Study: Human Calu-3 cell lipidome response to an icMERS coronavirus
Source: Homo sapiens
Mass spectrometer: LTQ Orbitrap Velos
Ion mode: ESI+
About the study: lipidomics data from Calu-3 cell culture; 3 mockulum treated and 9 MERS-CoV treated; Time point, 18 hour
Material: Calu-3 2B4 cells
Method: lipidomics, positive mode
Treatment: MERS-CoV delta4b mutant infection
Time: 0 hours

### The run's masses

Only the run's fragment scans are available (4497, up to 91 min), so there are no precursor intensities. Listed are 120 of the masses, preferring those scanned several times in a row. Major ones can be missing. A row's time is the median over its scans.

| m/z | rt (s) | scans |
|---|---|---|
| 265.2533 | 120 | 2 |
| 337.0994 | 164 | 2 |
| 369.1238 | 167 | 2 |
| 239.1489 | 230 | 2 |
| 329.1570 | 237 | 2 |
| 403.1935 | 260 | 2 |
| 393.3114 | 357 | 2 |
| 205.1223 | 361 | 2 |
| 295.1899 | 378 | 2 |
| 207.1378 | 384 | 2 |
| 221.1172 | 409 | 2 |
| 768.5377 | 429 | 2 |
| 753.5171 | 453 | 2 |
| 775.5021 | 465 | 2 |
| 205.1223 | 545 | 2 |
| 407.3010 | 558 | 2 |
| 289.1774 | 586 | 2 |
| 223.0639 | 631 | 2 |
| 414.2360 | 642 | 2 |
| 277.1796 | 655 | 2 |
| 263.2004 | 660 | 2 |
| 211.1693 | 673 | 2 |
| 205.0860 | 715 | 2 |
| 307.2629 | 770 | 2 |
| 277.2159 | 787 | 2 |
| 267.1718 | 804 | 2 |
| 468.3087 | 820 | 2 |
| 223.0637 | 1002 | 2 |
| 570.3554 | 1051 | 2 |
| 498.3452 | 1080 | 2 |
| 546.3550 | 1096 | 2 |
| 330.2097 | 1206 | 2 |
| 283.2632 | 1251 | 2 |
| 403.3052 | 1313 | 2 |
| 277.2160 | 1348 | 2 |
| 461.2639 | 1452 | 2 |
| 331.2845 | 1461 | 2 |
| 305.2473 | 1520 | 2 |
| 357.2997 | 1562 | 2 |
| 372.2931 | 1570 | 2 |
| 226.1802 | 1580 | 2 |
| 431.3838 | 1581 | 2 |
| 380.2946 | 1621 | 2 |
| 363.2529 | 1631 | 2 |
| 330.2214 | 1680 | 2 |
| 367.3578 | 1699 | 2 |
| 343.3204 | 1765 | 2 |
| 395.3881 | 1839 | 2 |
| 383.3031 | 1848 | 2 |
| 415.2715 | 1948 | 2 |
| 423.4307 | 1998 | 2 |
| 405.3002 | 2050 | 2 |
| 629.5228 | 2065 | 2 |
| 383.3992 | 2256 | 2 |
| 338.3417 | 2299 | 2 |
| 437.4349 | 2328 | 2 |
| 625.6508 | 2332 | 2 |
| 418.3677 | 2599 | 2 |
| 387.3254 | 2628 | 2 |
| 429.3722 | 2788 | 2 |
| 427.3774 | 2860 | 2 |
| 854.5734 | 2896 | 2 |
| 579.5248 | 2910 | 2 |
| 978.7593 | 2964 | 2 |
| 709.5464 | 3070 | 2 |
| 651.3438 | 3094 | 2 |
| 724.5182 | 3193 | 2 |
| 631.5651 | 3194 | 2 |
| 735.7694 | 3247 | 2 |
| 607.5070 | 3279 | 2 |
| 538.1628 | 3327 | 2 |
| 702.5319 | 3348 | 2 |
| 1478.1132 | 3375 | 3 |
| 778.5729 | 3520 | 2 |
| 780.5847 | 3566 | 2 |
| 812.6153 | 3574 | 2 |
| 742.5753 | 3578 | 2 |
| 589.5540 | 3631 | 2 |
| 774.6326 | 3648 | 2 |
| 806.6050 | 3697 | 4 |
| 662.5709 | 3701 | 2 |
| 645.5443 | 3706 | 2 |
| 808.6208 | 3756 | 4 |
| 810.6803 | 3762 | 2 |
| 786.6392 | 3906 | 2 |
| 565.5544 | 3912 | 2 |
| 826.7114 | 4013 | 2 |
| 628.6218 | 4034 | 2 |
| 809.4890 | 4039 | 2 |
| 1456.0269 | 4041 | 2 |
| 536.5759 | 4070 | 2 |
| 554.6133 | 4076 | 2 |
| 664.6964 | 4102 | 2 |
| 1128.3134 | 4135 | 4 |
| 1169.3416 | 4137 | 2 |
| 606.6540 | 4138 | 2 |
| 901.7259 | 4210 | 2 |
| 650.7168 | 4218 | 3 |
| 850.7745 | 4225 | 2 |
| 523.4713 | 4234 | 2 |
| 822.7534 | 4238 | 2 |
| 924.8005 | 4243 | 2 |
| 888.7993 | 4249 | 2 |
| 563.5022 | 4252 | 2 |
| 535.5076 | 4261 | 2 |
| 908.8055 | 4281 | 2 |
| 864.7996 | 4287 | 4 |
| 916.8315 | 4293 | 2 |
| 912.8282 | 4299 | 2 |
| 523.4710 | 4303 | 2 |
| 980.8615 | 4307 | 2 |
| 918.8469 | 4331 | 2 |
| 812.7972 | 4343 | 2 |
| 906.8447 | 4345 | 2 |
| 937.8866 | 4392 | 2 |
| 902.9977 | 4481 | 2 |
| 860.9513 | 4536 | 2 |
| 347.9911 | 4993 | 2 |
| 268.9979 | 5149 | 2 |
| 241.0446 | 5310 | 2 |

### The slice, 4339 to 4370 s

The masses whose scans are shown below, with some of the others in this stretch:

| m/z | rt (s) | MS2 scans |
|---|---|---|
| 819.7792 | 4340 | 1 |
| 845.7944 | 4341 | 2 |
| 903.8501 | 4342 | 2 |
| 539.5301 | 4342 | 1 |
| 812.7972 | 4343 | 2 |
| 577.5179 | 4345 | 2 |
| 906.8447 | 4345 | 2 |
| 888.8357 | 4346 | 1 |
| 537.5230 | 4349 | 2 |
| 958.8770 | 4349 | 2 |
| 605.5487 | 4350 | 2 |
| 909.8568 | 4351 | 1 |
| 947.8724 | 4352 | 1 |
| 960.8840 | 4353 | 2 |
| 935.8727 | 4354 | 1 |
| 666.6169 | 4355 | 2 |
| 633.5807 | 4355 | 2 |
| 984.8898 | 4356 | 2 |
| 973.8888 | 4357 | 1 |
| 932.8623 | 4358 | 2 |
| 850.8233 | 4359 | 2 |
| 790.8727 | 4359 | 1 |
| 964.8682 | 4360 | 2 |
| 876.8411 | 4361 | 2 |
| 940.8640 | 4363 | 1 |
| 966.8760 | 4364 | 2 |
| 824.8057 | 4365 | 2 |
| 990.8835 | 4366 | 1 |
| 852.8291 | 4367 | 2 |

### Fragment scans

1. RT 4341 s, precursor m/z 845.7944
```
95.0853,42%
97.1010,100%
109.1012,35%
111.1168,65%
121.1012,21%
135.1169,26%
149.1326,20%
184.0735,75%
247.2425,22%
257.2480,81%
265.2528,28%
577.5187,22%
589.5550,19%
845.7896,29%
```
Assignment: Fragments with one fitting formula: 149.1326 C11H17+, 135.1169 C10H15+, 121.1012 C9H13+, 111.1168 C8H15+, 109.1012 C8H13+, 97.1010 C7H13+, 95.0853 C7H11+. No formula scored well. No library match.

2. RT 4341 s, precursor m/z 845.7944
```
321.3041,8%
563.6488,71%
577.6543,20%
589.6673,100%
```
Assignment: Ion formula probably C55H105O5+. This scan alone may not settle the call.

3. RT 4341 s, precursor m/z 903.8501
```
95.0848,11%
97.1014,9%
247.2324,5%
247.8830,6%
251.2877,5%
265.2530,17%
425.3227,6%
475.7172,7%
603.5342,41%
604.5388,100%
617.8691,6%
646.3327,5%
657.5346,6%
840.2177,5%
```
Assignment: Ion formula probably C57H111N2O5+. This ion alone may not settle the call.

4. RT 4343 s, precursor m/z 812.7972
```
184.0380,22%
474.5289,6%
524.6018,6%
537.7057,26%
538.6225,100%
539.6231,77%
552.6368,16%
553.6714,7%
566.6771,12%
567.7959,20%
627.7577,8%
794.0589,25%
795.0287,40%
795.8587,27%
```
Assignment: Ion formula probably C51H104NO5+. What was isolated is the M+2 isotope of that ion.

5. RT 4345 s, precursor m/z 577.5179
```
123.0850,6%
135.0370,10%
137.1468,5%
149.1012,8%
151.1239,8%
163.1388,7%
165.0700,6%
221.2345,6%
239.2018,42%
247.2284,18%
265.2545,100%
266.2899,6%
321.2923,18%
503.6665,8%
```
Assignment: Ion formula probably C37H69O4+.

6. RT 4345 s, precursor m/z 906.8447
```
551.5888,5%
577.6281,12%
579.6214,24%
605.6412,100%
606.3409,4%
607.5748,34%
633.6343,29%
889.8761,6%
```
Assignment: Ion formula probably C57H112NO6+. This scan alone may not settle the call.

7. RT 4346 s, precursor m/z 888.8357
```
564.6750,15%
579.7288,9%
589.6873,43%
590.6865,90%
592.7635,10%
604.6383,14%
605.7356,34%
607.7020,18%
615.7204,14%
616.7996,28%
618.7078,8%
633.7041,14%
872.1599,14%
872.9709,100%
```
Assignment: Ion formula probably C57H110NO5+. This scan alone may not settle the call.

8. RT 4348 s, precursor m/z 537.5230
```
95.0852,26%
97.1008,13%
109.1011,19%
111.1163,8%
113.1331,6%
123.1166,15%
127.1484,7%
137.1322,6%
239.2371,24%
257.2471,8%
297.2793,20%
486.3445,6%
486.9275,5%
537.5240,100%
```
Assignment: Tentative formulas, best first: C35H69O3+, score 0.88. If right, neutral C35H68O3, [M+H]+. Under C35H69O3+: fragment formulas: 297.2793 C19H37O2+, 257.2471 C16H33O2+, 239.2371 C16H31O+, 137.1322 C10H17+, 127.1484 C9H19+, 123.1166 C9H15+, 113.1331 C8H17+, 111.1163 C8H15+, 109.1011 C8H13+, 97.1008 C7H13+, 95.0852 C7H11+. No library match.

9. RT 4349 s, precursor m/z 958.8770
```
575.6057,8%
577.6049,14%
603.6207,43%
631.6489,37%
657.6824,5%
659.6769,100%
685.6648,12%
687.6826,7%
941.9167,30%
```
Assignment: Ion formula probably C61H116NO6+. This scan alone may not settle the call.

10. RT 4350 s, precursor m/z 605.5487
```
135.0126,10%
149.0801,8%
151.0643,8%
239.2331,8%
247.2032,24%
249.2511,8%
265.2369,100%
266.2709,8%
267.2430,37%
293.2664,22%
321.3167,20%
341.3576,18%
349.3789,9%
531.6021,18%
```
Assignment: Ion formula probably C39H73O4+. This scan alone may not settle the call.

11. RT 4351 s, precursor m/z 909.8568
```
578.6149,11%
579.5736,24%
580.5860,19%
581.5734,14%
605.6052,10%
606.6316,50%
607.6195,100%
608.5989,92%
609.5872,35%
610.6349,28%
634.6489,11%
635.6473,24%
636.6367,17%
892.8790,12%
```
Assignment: Ion formula probably C56H113N2O6+. This ion alone may not settle the call.

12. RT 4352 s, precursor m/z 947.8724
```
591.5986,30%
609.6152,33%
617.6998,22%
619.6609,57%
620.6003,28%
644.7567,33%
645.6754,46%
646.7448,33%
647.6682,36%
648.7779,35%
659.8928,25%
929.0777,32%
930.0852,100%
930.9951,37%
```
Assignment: Ion formula probably C59H115N2O6+. This ion alone may not settle the call.

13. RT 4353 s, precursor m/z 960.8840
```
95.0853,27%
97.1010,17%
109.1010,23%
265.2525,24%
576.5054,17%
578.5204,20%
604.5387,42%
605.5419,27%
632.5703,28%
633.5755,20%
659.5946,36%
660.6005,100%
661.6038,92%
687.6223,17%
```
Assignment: Ion formula C61H116NO6+; adduct and structure open. What was isolated is the M+2 isotope of that ion.

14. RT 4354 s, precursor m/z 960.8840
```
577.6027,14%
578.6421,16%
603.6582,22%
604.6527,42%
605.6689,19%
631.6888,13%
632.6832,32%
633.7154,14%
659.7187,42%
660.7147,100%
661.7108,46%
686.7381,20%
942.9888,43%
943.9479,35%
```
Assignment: Ion formula probably C61H116NO6+. What was isolated is the M+2 isotope of that ion.

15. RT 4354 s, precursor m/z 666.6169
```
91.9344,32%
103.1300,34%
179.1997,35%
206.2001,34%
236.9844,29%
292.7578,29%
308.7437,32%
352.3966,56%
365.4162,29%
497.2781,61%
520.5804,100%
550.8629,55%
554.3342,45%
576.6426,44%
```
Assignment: Ion formula C45H80NO2+; adduct and structure open. This scan alone may not settle the call.

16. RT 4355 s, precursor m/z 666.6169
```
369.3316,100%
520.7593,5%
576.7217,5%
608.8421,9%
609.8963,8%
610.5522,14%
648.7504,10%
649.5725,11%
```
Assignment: Ion formula probably C45H80NO2+. This scan alone may not settle the call.

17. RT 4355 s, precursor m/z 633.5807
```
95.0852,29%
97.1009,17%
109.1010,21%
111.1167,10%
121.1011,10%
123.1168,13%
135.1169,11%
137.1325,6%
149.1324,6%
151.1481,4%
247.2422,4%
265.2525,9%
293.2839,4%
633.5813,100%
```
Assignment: Ion formula probably C41H77O4+.
Peak assignments:
- 95.0852 = C7H11+
- 97.1009 = C7H13+
- 109.1010 = C8H13+
- 111.1167 = C8H15+
- 121.1011 = C9H13+
- 123.1168 = C9H15+
- 135.1169 = C10H15+
- 137.1325 = C10H17+
- 149.1324 = C11H17+
- 151.1481 = C11H19+
- 247.2422 = C18H31+
- 265.2525 = C18H33O+
- 293.2839 = C20H37O+
- 633.5813 = C41H77O4+ (precursor)

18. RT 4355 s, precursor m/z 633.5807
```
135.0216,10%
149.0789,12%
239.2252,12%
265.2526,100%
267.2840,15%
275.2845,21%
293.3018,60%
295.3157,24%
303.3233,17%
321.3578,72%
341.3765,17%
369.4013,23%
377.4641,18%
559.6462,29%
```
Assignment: Ion formula probably C41H77O4+.

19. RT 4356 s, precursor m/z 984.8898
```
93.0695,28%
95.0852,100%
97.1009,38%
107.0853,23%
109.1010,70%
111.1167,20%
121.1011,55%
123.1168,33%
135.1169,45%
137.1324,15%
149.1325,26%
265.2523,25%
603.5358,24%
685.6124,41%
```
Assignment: [M+NH4]+ of TG 60:4, C63H114O6 (rule-based lipid annotation).
Peak assignments:
- 93.0695 = C7H9+
- 95.0852 = C7H11+
- 97.1009 = C7H13+
- 107.0853 = C8H11+
- 109.1010 = C8H13+
- 111.1167 = C8H15+
- 121.1011 = C9H13+
- 123.1168 = C9H15+
- 135.1169 = C10H15+
- 137.1324 = C10H17+
- 149.1325 = C11H17+
- 265.2523 = C18H33O+
- 603.5358 = C39H71O4+
- 685.6124 = C45H81O4+

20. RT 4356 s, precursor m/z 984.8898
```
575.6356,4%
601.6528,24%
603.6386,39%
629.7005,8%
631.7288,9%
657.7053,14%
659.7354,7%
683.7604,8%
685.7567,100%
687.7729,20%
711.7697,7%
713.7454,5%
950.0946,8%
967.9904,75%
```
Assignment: Ion formula C63H118NO6+; adduct and structure open. Class: Glycerolipids. This scan alone may not settle the call.
Peak assignments:
- 685.7567 = C49H97+
- 687.7729 = C49H99+

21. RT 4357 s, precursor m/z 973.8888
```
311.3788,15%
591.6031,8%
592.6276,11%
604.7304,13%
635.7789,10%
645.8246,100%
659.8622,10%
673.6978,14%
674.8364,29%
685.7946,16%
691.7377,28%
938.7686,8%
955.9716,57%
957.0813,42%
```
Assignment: Ion formula C61H117N2O6+; adduct and structure open. This ion alone may not settle the call.

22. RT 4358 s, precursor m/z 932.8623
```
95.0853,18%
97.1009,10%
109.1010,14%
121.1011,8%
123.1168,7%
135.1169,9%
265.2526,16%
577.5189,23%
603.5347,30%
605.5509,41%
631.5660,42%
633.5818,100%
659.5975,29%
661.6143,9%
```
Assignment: [M+NH4]+ of TG 56:2, C59H110O6 (rule-based lipid annotation).
Peak assignments:
- 95.0853 = C7H11+
- 97.1009 = C7H13+
- 109.1010 = C8H13+
- 121.1011 = C9H13+
- 123.1168 = C9H15+
- 135.1169 = C10H15+
- 265.2526 = C18H33O+
- 577.5189 = C37H69O4+
- 603.5347 = C39H71O4+
- 605.5509 = C39H73O4+
- 631.5660 = C41H75O4+
- 633.5818 = C41H77O4+
- 659.5975 = C43H79O4+
- 661.6143 = C43H81O4+

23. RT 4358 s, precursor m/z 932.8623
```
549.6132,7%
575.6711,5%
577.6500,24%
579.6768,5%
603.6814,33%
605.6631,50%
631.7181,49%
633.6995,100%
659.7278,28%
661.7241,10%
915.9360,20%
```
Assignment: Ion formula probably C59H114NO6+. This scan alone may not settle the call.

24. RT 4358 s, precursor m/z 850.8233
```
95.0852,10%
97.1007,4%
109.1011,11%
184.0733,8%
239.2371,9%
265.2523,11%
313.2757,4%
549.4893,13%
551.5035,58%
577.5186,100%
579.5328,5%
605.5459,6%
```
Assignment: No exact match. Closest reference: TG O-50:2 ([M+NH4]+ 834.7909), shifted by +16.0313 (+CH4). 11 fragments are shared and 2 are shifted. Ion C54H108NO5+, neutral C54H104O5. The scaffold is a hypothesis.
Peak assignments:
- 95.0852 = C7H11+
- 97.1007 = C7H13+
- 109.1011 = C8H13+
- 239.2371 = C16H31O+
- 265.2523 = C18H33O+
- 551.5035 = C35H67O4+

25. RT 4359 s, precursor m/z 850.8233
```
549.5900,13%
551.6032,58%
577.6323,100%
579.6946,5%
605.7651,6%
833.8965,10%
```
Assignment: Ion formula probably C54H108NO5+. This scan alone may not settle the call.

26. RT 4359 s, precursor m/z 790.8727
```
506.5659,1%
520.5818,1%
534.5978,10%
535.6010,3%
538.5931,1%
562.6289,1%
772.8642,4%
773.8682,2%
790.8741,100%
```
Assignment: [M+H]+ of C54H111NO; a weak lead is N,N-dioctadecyloctadecan-1-amine oxide, CCCCCCCCCCCCCCCCCC[N+]([O-])(CCCCCCCCCCCCCCCCCC)CCCCCCCCCCCCCCCCCC or something close to it.
Peak assignments:
- 506.5659 = C35H72N+
- 520.5818 = C36H74N+
- 534.5978 = C37H76N+
- 538.5931 = C36H76NO+
- 562.6289 = C39H80N+
- 772.8642 = C54H110N+ (H2O lost)
- 790.8741 = C54H112NO+ (precursor)

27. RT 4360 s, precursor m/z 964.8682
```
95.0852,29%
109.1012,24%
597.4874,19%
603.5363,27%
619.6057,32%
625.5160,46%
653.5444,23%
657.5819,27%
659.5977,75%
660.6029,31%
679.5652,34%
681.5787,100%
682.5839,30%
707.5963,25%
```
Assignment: Ion formula probably C63H114NO5+. This scan alone may not settle the call.
Peak assignments:
- 95.0852 = C7H11+
- 109.1012 = C8H13+
- 597.4874 = C39H65O4+
- 603.5363 = C39H71O4+
- 619.6057 = C44H77N+•
- 657.5819 = C43H77O4+
- 659.5977 = C43H79O4+
- 679.5652 = C45H75O4+
- 681.5787 = C45H77O4+
- 707.5963 = C47H79O4+

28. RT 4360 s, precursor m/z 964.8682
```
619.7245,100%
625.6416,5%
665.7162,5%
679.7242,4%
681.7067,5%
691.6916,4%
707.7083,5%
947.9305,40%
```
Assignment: Ion formula probably C63H114NO5+.

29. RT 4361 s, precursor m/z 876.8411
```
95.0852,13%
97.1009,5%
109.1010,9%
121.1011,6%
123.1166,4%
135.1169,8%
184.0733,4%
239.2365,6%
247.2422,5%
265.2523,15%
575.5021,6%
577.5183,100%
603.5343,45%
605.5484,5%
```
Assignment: Fragments with one fitting formula: 135.1169 C10H15+, 121.1011 C9H13+, 109.1010 C8H13+, 97.1009 C7H13+, 95.0852 C7H11+. No formula scored well. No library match.

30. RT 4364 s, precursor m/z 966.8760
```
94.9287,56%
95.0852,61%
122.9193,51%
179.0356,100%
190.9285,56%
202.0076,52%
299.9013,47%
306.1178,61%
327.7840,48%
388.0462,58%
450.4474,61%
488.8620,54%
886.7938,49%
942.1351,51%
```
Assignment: Ion formula probably C63H114NO5+. What was isolated is the M+2 isotope of that ion.

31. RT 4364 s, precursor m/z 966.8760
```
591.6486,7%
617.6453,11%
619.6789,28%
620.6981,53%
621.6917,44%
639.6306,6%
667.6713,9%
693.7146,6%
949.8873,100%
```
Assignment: Ion formula probably C63H114NO5+. What was isolated is the M+2 isotope of that ion.

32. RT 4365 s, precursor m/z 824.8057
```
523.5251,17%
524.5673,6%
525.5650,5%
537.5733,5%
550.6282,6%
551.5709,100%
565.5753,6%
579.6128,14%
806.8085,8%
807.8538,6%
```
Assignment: Ion formula probably C52H106NO5+. This scan alone may not settle the call.

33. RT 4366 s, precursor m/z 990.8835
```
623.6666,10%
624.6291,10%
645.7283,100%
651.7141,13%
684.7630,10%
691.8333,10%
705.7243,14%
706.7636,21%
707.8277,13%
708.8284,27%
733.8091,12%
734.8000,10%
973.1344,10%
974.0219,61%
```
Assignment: Ion formula probably C65H116NO5+. This scan alone may not settle the call.

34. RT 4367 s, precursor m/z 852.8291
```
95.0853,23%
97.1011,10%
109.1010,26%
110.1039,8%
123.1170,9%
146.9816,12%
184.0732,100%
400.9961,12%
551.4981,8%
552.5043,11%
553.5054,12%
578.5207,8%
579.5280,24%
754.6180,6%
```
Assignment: Fragments with one fitting formula: 123.1170 C9H15+, 109.1010 C8H13+, 97.1011 C7H13+, 95.0853 C7H11+. No formula scored well. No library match.

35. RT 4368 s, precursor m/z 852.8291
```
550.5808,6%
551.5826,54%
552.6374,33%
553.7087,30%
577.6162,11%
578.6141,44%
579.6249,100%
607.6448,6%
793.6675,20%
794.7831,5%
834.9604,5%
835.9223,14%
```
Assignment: Ion formula probably C54H108NO5+. What was isolated is the M+2 isotope of that ion.

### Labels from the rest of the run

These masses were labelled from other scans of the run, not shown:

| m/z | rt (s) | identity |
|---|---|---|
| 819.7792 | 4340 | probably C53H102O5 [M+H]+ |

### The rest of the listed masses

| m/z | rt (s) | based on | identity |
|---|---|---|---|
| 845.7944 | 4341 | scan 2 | tentatively C55H105O5+ |
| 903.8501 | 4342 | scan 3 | tentatively C57H111N2O5+ |
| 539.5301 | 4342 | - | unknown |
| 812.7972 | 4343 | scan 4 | perhaps an isotope peak of C51H104NO5+ |
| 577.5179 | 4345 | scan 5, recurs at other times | tentatively C37H69O4+ (perhaps background, or a peak's tail) |
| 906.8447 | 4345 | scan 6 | tentatively C57H112NO6+ |
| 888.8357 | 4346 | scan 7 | tentatively C57H110NO5+ |
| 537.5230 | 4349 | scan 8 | unknown |
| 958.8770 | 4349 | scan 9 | tentatively C61H116NO6+ |
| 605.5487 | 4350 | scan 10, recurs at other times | tentatively C39H73O4+ (perhaps background, or a peak's tail) |
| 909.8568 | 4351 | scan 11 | tentatively C56H113N2O6+ |
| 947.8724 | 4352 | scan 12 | tentatively C59H115N2O6+ |
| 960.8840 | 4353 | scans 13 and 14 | perhaps an isotope peak of C61H116NO6+ |
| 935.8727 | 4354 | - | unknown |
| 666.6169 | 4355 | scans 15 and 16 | probably C45H80NO2+ |
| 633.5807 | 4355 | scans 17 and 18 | tentatively C41H77O4+ |
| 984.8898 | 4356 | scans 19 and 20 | TG 60:4, C63H114O6 [M+NH4]+ |
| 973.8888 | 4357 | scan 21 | probably C61H117N2O6+ |
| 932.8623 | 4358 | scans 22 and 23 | TG 56:2, C59H110O6 [M+NH4]+ |
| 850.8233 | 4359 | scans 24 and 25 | probably C54H104O5 [M+NH4]+ |
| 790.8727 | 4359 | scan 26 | tentatively N,N-dioctadecyloctadecan-1-amine oxide or an isomer, C54H111NO [M+H]+, usually a lab contaminant |
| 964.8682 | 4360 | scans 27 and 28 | tentatively C63H114NO5+ |
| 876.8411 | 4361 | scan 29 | unknown |
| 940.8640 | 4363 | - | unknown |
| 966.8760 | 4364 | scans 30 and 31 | perhaps an isotope peak of C63H114NO5+ |
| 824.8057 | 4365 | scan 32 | tentatively C52H106NO5+ |
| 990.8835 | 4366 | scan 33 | tentatively C65H116NO5+ |
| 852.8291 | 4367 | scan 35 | perhaps an isotope peak of C54H108NO5+ |